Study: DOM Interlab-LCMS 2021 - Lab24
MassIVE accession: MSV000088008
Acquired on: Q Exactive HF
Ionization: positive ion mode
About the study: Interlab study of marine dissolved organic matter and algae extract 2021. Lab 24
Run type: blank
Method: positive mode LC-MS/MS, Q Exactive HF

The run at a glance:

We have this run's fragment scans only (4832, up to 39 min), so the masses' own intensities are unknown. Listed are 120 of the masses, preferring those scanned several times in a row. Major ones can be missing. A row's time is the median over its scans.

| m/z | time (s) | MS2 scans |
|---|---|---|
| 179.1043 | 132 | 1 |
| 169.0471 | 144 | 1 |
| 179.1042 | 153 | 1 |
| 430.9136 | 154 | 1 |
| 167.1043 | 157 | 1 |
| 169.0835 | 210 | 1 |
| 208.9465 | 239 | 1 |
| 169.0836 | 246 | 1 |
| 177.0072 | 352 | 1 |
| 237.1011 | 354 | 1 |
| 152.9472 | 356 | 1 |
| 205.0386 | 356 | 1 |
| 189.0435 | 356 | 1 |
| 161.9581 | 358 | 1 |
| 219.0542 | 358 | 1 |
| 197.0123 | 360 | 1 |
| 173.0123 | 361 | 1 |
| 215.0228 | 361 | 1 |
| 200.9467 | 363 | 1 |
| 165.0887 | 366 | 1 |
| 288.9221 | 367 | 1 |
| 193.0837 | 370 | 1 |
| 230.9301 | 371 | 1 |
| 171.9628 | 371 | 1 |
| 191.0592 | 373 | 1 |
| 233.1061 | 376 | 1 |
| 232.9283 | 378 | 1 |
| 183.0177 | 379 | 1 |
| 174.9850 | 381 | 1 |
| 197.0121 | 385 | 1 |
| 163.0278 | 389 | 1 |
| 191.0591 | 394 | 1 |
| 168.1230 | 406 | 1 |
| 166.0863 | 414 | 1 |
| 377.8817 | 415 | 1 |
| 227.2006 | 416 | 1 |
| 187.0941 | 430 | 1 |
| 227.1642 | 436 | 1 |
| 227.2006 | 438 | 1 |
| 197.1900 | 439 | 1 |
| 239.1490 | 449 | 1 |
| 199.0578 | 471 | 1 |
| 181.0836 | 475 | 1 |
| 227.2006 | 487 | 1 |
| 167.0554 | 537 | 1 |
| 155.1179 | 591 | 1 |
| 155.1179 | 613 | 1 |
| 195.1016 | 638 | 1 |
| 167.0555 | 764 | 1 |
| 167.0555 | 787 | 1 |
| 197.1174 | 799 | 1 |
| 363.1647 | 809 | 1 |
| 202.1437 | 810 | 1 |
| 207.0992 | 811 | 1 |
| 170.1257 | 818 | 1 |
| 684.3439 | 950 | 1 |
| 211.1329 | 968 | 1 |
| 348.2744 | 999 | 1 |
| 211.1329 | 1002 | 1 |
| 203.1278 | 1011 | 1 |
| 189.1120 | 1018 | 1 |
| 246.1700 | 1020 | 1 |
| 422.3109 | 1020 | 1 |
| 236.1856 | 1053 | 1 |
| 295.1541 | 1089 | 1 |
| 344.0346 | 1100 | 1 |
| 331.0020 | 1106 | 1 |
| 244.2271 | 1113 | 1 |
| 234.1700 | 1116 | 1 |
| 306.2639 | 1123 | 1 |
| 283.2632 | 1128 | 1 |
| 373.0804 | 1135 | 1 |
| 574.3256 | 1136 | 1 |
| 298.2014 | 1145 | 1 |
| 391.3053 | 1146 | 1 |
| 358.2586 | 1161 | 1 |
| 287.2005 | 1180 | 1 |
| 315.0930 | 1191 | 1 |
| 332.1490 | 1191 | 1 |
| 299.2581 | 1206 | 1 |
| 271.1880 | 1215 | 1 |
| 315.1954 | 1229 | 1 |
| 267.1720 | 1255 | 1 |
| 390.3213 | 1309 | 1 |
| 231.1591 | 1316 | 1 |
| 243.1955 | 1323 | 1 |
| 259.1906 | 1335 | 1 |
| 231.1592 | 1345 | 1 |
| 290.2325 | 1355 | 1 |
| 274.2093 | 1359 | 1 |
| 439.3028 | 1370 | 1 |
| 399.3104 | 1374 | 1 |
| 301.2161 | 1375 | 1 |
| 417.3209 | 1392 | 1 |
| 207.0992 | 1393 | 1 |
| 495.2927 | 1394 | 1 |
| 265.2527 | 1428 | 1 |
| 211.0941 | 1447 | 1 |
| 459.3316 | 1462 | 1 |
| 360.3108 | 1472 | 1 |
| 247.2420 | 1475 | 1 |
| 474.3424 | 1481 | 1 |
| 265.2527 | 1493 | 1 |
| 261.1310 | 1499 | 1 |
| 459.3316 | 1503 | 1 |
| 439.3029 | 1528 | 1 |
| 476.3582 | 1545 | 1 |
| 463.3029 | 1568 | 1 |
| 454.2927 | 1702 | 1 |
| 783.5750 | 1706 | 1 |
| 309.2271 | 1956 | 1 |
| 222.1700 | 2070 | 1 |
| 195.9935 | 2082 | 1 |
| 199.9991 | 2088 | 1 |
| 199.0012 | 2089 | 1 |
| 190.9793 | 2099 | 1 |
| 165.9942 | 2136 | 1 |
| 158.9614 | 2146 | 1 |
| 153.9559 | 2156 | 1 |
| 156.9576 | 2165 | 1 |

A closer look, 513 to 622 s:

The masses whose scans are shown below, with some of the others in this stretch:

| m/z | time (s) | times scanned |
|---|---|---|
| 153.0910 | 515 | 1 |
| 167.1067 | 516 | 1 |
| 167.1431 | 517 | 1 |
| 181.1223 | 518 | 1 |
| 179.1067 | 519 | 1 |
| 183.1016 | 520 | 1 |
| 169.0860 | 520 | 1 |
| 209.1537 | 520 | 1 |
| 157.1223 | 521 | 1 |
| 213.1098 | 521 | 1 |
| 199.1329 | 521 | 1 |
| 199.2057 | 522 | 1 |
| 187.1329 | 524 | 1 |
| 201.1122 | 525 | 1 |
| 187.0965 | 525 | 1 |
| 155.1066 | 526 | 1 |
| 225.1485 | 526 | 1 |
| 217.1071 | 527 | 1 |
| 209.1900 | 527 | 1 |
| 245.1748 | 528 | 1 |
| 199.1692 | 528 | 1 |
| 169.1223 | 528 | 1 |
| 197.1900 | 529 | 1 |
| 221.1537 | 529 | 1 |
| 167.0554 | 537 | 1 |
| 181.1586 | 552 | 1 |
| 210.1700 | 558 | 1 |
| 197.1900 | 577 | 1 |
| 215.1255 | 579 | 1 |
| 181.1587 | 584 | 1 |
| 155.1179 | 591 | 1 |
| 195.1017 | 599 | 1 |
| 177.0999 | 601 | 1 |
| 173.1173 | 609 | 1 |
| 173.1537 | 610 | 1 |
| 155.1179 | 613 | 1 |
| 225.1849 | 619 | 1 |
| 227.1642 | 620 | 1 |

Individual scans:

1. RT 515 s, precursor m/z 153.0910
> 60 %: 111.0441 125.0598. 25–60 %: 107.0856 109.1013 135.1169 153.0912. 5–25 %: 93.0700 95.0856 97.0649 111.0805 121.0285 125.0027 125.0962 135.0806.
Peaks explained: 125.0598 C7H9O2+, 111.0441 C6H7O2+, 109.1013 C8H13+, 107.0856 C8H11+, 97.0649 C6H9O+, 93.0700 C7H9+. The ion is C9H13O2+. Estimated probability 1.00.

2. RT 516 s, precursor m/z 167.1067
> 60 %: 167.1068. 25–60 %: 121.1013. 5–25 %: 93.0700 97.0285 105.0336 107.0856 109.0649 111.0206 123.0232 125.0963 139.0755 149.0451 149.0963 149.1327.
Fragments: 121.1013 C9H13+, 107.0856 C8H11+. The ion is C10H15O2+. May be an in-source fragment. Estimated probability 1.00.

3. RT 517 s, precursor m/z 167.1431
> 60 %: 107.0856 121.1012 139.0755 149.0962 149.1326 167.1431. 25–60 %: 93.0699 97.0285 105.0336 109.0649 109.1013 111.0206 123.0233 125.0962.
Fragment formulas: 149.1326 C11H17+, 121.1012 C9H13+, 107.0856 C8H11+. The ion is C11H19O+. Estimated probability 1.00.

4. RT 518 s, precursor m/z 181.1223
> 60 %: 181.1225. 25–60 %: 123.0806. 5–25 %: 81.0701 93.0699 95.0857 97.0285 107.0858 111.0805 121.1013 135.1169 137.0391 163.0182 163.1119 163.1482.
Peaks explained: 163.1119 C11H15O+, 135.1169 C10H15+, 123.0806 C8H11O+, 121.1013 C9H13+, 107.0858 C8H11+, 97.0285 C5H5O2+. The ion is C11H17O2+. Estimated probability 1.00.
Chance of each structure for C11H16O2 [M+H]+: Dihydroactinidiolide, CC1(C)CCCC2(C)OC(=O)C=C12, p=0.10; CC1=C(C)C2(C)CC(=O)OC2(C)C1, p=0.04; not listed, p=0.86

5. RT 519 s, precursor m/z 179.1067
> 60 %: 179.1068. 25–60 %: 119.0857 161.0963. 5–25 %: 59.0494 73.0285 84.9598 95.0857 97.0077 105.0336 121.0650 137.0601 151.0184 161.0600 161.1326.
Peaks explained: 161.0963 C11H13O+, 121.0650 C8H9O+, 119.0857 C9H11+, 105.0336 C7H5O+, 95.0857 C7H11+, 59.0494 C3H7O+. Ion C11H15O2+, likely [M+H]+ of C11H14O2; structure open. Estimated probability 0.93.

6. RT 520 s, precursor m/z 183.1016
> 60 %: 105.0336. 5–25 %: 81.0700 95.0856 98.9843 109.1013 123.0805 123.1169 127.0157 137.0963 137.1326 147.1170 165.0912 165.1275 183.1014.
Fragment formulas: 105.0336 C7H5O+, 95.0856 C7H11+. Ion C10H15O3+, likely [M+H]+ of C10H14O3; structure open. Estimated probability 0.82.

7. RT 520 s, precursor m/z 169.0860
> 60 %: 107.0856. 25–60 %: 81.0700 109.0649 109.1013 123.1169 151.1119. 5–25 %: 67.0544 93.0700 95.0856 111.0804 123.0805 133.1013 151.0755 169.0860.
Fragments: 109.0649 C7H9O+, 107.0856 C8H11+, 93.0700 C7H9+, 81.0700 C6H9+. Ion C9H13O3+, likely [M+H]+ of C9H12O3; structure open. Estimated probability 0.92.

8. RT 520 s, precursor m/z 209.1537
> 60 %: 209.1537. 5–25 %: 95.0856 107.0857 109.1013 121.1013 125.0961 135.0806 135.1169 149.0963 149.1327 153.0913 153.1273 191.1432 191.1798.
Assigned ions: 149.1327 C11H17+, 135.1169 C10H15+, 121.1013 C9H13+. The ion is C13H21O2+. Estimated probability 1.00.

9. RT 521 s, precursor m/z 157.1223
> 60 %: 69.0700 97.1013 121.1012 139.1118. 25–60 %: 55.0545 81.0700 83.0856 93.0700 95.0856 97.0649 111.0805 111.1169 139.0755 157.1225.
Fragments: 139.1118 C9H15O+, 121.1012 C9H13+, 97.1013 C7H13+, 97.0649 C6H9O+, 93.0700 C7H9+, 69.0700 C5H9+. Ion C9H17O2+, likely [M+H]+ of C9H16O2; structure open. Estimated probability 0.94.
Chance of each structure for C9H16O2 [M+H]+: Hept-trans-2-en-1-yl acetate, CCCCC=CCOC(C)=O, p=0.03; hex-2-en-1-yl propanoate, CCCC=CCOC(=O)CC, p=0.03; Delta-nonalactone, CCCCC1CCCC(=O)O1, p=0.03; Allyl hexanoate, C=CCOC(=O)CCCCC, p=0.03; not listed, p=0.88

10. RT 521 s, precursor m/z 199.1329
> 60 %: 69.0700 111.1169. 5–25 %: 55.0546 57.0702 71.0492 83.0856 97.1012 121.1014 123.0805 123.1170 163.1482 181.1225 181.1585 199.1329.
Assigned product ions: 123.0805 C8H11O+, 111.1169 C8H15+, 97.1012 C7H13+, 83.0856 C6H11+, 69.0700 C5H9+, 55.0546 C4H7+. The ion is C11H19O3+. Estimated probability 0.99.

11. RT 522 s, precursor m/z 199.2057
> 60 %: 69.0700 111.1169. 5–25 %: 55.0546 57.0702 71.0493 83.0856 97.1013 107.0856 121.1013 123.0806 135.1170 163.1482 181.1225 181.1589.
Fragment formulas: 111.1169 C8H15+, 83.0856 C6H11+, 69.0700 C5H9+. Ion C13H27O+, likely [M+H]+ of C13H26O; structure open. Estimated probability 0.96.

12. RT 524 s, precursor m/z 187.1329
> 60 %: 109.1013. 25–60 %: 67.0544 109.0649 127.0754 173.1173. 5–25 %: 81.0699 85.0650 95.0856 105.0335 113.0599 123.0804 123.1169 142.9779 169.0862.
Peaks explained: 173.1173 C9H17O3+, 109.1013 C8H13+, 109.0649 C7H9O+, 67.0544 C5H7+. The ion is C10H19O3+. Estimated probability 1.00.

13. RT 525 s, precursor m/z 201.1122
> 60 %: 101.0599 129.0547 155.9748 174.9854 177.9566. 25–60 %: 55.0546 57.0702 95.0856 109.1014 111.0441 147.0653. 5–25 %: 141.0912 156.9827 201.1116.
Peaks explained: 129.0547 C6H9O3+, 111.0441 C6H7O2+, 101.0599 C5H9O2+. The ion is C10H17O4+. Estimated probability 0.98.

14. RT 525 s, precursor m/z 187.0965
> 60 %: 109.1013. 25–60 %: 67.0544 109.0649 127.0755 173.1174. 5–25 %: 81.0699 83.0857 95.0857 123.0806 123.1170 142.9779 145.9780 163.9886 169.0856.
Assigned product ions: 109.1013 C8H13+, 67.0544 C5H7+. Ion C9H15O4+, likely [M+H]+ of C9H14O4; structure open. Estimated probability 0.95.

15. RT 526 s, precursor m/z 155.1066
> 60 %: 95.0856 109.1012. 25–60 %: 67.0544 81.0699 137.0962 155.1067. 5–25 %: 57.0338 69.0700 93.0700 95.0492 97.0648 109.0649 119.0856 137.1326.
Fragment formulas: 137.0962 C9H13O+, 109.1012 C8H13+, 95.0856 C7H11+, 93.0700 C7H9+, 81.0699 C6H9+, 67.0544 C5H7+. The ion is C9H15O2+. Estimated probability 1.00.

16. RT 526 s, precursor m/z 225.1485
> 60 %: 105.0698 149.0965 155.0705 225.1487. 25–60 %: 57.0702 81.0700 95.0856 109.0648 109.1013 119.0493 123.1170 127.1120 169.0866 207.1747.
Assigned ions: 155.0705 C8H11O3+, 149.0965 C10H13O+, 105.0698 C8H9+, 57.0702 C4H9+. The ion is C13H21O3+. Estimated probability 1.00.

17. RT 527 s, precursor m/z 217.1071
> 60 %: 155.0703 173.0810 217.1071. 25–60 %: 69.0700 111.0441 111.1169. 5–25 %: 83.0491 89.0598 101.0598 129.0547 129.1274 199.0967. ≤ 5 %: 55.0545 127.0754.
Assigned ions: 173.0810 C8H13O4+, 155.0703 C8H11O3+, 111.1169 C8H15+. Tentative composition C10H17O5+. Estimated probability 0.82.

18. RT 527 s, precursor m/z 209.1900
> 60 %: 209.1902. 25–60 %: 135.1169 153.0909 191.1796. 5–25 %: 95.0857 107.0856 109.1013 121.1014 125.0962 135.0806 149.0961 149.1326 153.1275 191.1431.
Fragments: 191.1796 C14H23+, 149.1326 C11H17+, 135.1169 C10H15+. The ion is C14H25O+. Estimated probability 1.00.

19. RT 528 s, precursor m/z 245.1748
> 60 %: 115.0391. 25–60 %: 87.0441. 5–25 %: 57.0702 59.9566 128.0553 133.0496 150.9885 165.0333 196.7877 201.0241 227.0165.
Fragments: 133.0496 C5H9O4+, 115.0391 C5H7O3+, 87.0441 C4H7O2+, 57.0702 C4H9+. Ion C13H25O4+, likely [M+H]+ of C13H24O4; structure open. Estimated probability 0.97. Likely class: Fatty Acyls.

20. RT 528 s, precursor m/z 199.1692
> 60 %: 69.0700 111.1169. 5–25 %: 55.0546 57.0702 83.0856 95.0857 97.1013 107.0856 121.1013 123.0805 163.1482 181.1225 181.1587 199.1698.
Assigned product ions: 111.1169 C8H15+, 83.0856 C6H11+, 69.0700 C5H9+. Ion C12H23O2+, likely [M+H]+ of C12H22O2; structure open. Estimated probability 0.85.

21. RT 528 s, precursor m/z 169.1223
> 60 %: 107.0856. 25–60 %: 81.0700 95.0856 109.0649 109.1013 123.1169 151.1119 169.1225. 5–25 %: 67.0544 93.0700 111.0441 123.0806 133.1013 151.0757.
Assigned product ions: 151.1119 C10H15O+, 123.1169 C9H15+, 109.1013 C8H13+, 107.0856 C8H11+. The ion is C10H17O2+. Estimated probability 1.00.

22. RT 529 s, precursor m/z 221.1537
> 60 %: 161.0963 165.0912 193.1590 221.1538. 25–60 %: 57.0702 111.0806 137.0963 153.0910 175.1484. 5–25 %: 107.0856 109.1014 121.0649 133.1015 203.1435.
Assigned ions: 193.1590 C13H21O+, 161.0963 C11H13O+. The ion is C14H21O2+. Estimated probability 1.00.

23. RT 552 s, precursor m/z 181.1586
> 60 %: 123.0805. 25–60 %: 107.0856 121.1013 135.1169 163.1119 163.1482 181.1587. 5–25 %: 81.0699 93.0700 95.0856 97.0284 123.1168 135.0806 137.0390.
The ion is C12H21O+. Estimated probability 1.00.

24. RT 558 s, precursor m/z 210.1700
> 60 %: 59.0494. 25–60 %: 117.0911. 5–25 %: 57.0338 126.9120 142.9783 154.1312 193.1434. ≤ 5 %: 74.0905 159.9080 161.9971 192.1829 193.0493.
Assigned ions: 193.1434 C9H21O4+, 117.0911 C6H13O2+, 59.0494 C3H7O+, 57.0338 C3H5O+. Ion C9H24NO4+, likely [M+NH4]+ of C9H20O4; structure open. Estimated probability 0.96.
Chance of each structure for C9H20O4 [M+NH4]+: 1-[2-(2-hydroxypropoxy)propoxy]propan-2-ol, CC(O)COCC(C)OCC(C)O, p=0.14; 3-[3-(3-hydroxypropoxy)propoxy]propan-1-ol, OCCCOCCCOCCCO, p=0.12; 2-[2-(2-hydroxypropoxy)propoxy]propan-1-ol, CC(O)COC(C)COC(C)CO, p=0.07; not listed, p=0.67

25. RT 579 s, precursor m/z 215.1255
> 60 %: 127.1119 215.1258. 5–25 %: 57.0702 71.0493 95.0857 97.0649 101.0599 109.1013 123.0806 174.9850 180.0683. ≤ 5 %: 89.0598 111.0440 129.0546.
Ion C9H20NaO4+, likely [M+Na]+ of C9H20O4; structure open. Another ion of the same compound would help confirm this. Estimated probability 0.91.

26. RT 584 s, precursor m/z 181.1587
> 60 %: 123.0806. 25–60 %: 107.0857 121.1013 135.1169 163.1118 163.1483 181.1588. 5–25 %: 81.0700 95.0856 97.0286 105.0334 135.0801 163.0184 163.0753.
Fragment formulas: 163.1483 C12H19+, 135.1169 C10H15+, 123.0806 C8H11O+, 121.1013 C9H13+, 107.0857 C8H11+, 95.0856 C7H11+. The ion is C12H21O+. Estimated probability 1.00.

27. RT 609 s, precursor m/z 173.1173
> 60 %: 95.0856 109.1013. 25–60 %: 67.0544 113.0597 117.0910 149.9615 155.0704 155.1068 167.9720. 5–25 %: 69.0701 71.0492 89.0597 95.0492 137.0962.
Peaks explained: 109.1013 C8H13+, 95.0856 C7H11+. The ion is C9H17O3+. Estimated probability 1.00.

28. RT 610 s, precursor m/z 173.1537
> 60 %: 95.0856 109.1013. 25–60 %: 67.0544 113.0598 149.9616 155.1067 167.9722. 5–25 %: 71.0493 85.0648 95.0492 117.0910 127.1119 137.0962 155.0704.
Fragments: 109.1013 C8H13+, 95.0856 C7H11+, 67.0544 C5H7+. Ion C10H21O2+, likely [M+H]+ of C10H20O2; structure open. Estimated probability 0.95.

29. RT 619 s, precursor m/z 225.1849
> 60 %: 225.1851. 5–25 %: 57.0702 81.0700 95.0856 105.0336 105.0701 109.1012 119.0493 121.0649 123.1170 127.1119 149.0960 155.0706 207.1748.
The ion is C14H25O2+. Estimated probability 0.96.

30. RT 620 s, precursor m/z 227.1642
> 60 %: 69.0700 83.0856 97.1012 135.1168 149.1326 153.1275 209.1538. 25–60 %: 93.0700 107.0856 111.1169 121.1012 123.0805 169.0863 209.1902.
Assigned ions: 149.1326 C11H17+, 135.1168 C10H15+, 97.1012 C7H13+, 69.0700 C5H9+. Ion C13H23O3+, likely [M+H]+ of C13H22O3; structure open. Estimated probability 0.87.

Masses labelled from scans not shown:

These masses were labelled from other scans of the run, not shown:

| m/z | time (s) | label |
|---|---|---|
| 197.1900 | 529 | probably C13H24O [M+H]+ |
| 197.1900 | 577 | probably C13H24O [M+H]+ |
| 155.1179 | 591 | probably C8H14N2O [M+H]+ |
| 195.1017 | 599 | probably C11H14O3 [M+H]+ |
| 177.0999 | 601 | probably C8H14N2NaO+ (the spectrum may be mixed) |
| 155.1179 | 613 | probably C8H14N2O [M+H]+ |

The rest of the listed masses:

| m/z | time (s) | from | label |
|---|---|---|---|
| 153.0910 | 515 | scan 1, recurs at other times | C9H13O2+ (perhaps background, or a peak's tail) |
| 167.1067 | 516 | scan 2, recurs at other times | C10H15O2+ (perhaps background, or a peak's tail) |
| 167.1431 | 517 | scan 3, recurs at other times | C11H19O+ (perhaps background, or a peak's tail) |
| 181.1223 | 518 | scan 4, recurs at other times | C11H17O2+ (perhaps background, or a peak's tail) |
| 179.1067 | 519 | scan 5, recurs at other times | probably C11H14O2 [M+H]+ (perhaps background, or a peak's tail) |
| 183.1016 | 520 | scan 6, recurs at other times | probably C10H14O3 [M+H]+ (perhaps background, or a peak's tail) |
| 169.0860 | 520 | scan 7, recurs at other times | probably C9H12O3 [M+H]+ (perhaps background, or a peak's tail) |
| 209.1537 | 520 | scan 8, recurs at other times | C13H21O2+ (perhaps background, or a peak's tail) |
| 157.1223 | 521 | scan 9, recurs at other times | probably C9H16O2 [M+H]+ (perhaps background, or a peak's tail) |
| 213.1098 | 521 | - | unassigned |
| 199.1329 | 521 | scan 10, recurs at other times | C11H19O3+ (perhaps background, or a peak's tail) |
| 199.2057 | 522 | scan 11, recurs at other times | probably C13H26O [M+H]+ (perhaps background, or a peak's tail) |
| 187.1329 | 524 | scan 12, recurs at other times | C10H19O3+ (perhaps background, or a peak's tail) |
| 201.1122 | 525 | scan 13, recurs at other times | C10H17O4+ (perhaps background, or a peak's tail) |
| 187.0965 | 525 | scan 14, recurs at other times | probably C9H14O4 [M+H]+ (perhaps background, or a peak's tail) |
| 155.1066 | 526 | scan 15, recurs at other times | C9H15O2+ (perhaps background, or a peak's tail) |
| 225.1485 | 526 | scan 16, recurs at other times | C13H21O3+ (perhaps background, or a peak's tail) |
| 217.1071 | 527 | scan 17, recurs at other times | tentatively C10H17O5+ (perhaps background, or a peak's tail) |
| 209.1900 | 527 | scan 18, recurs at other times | C14H25O+ (perhaps background, or a peak's tail) |
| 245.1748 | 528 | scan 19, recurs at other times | probably C13H24O4 [M+H]+ (perhaps background, or a peak's tail) |
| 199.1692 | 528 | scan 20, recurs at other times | probably C12H22O2 [M+H]+ (perhaps background, or a peak's tail) |
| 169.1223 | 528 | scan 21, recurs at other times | C10H17O2+ (perhaps background, or a peak's tail) |
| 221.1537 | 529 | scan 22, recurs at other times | C14H21O2+ (perhaps background, or a peak's tail) |
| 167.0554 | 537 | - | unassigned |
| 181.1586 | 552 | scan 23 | C12H21O+ |
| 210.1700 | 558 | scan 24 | probably C9H20O4 [M+NH4]+ |
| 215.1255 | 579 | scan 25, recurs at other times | probably C9H20O4 [M+Na]+ (perhaps background, or a peak's tail) |
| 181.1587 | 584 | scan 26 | C12H21O+ |
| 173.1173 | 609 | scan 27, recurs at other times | C9H17O3+ (perhaps background, or a peak's tail) |
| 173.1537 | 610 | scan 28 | probably C10H20O2 [M+H]+ |
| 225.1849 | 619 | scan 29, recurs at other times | C14H25O2+ (perhaps background, or a peak's tail) |
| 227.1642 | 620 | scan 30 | probably C13H22O3 [M+H]+ |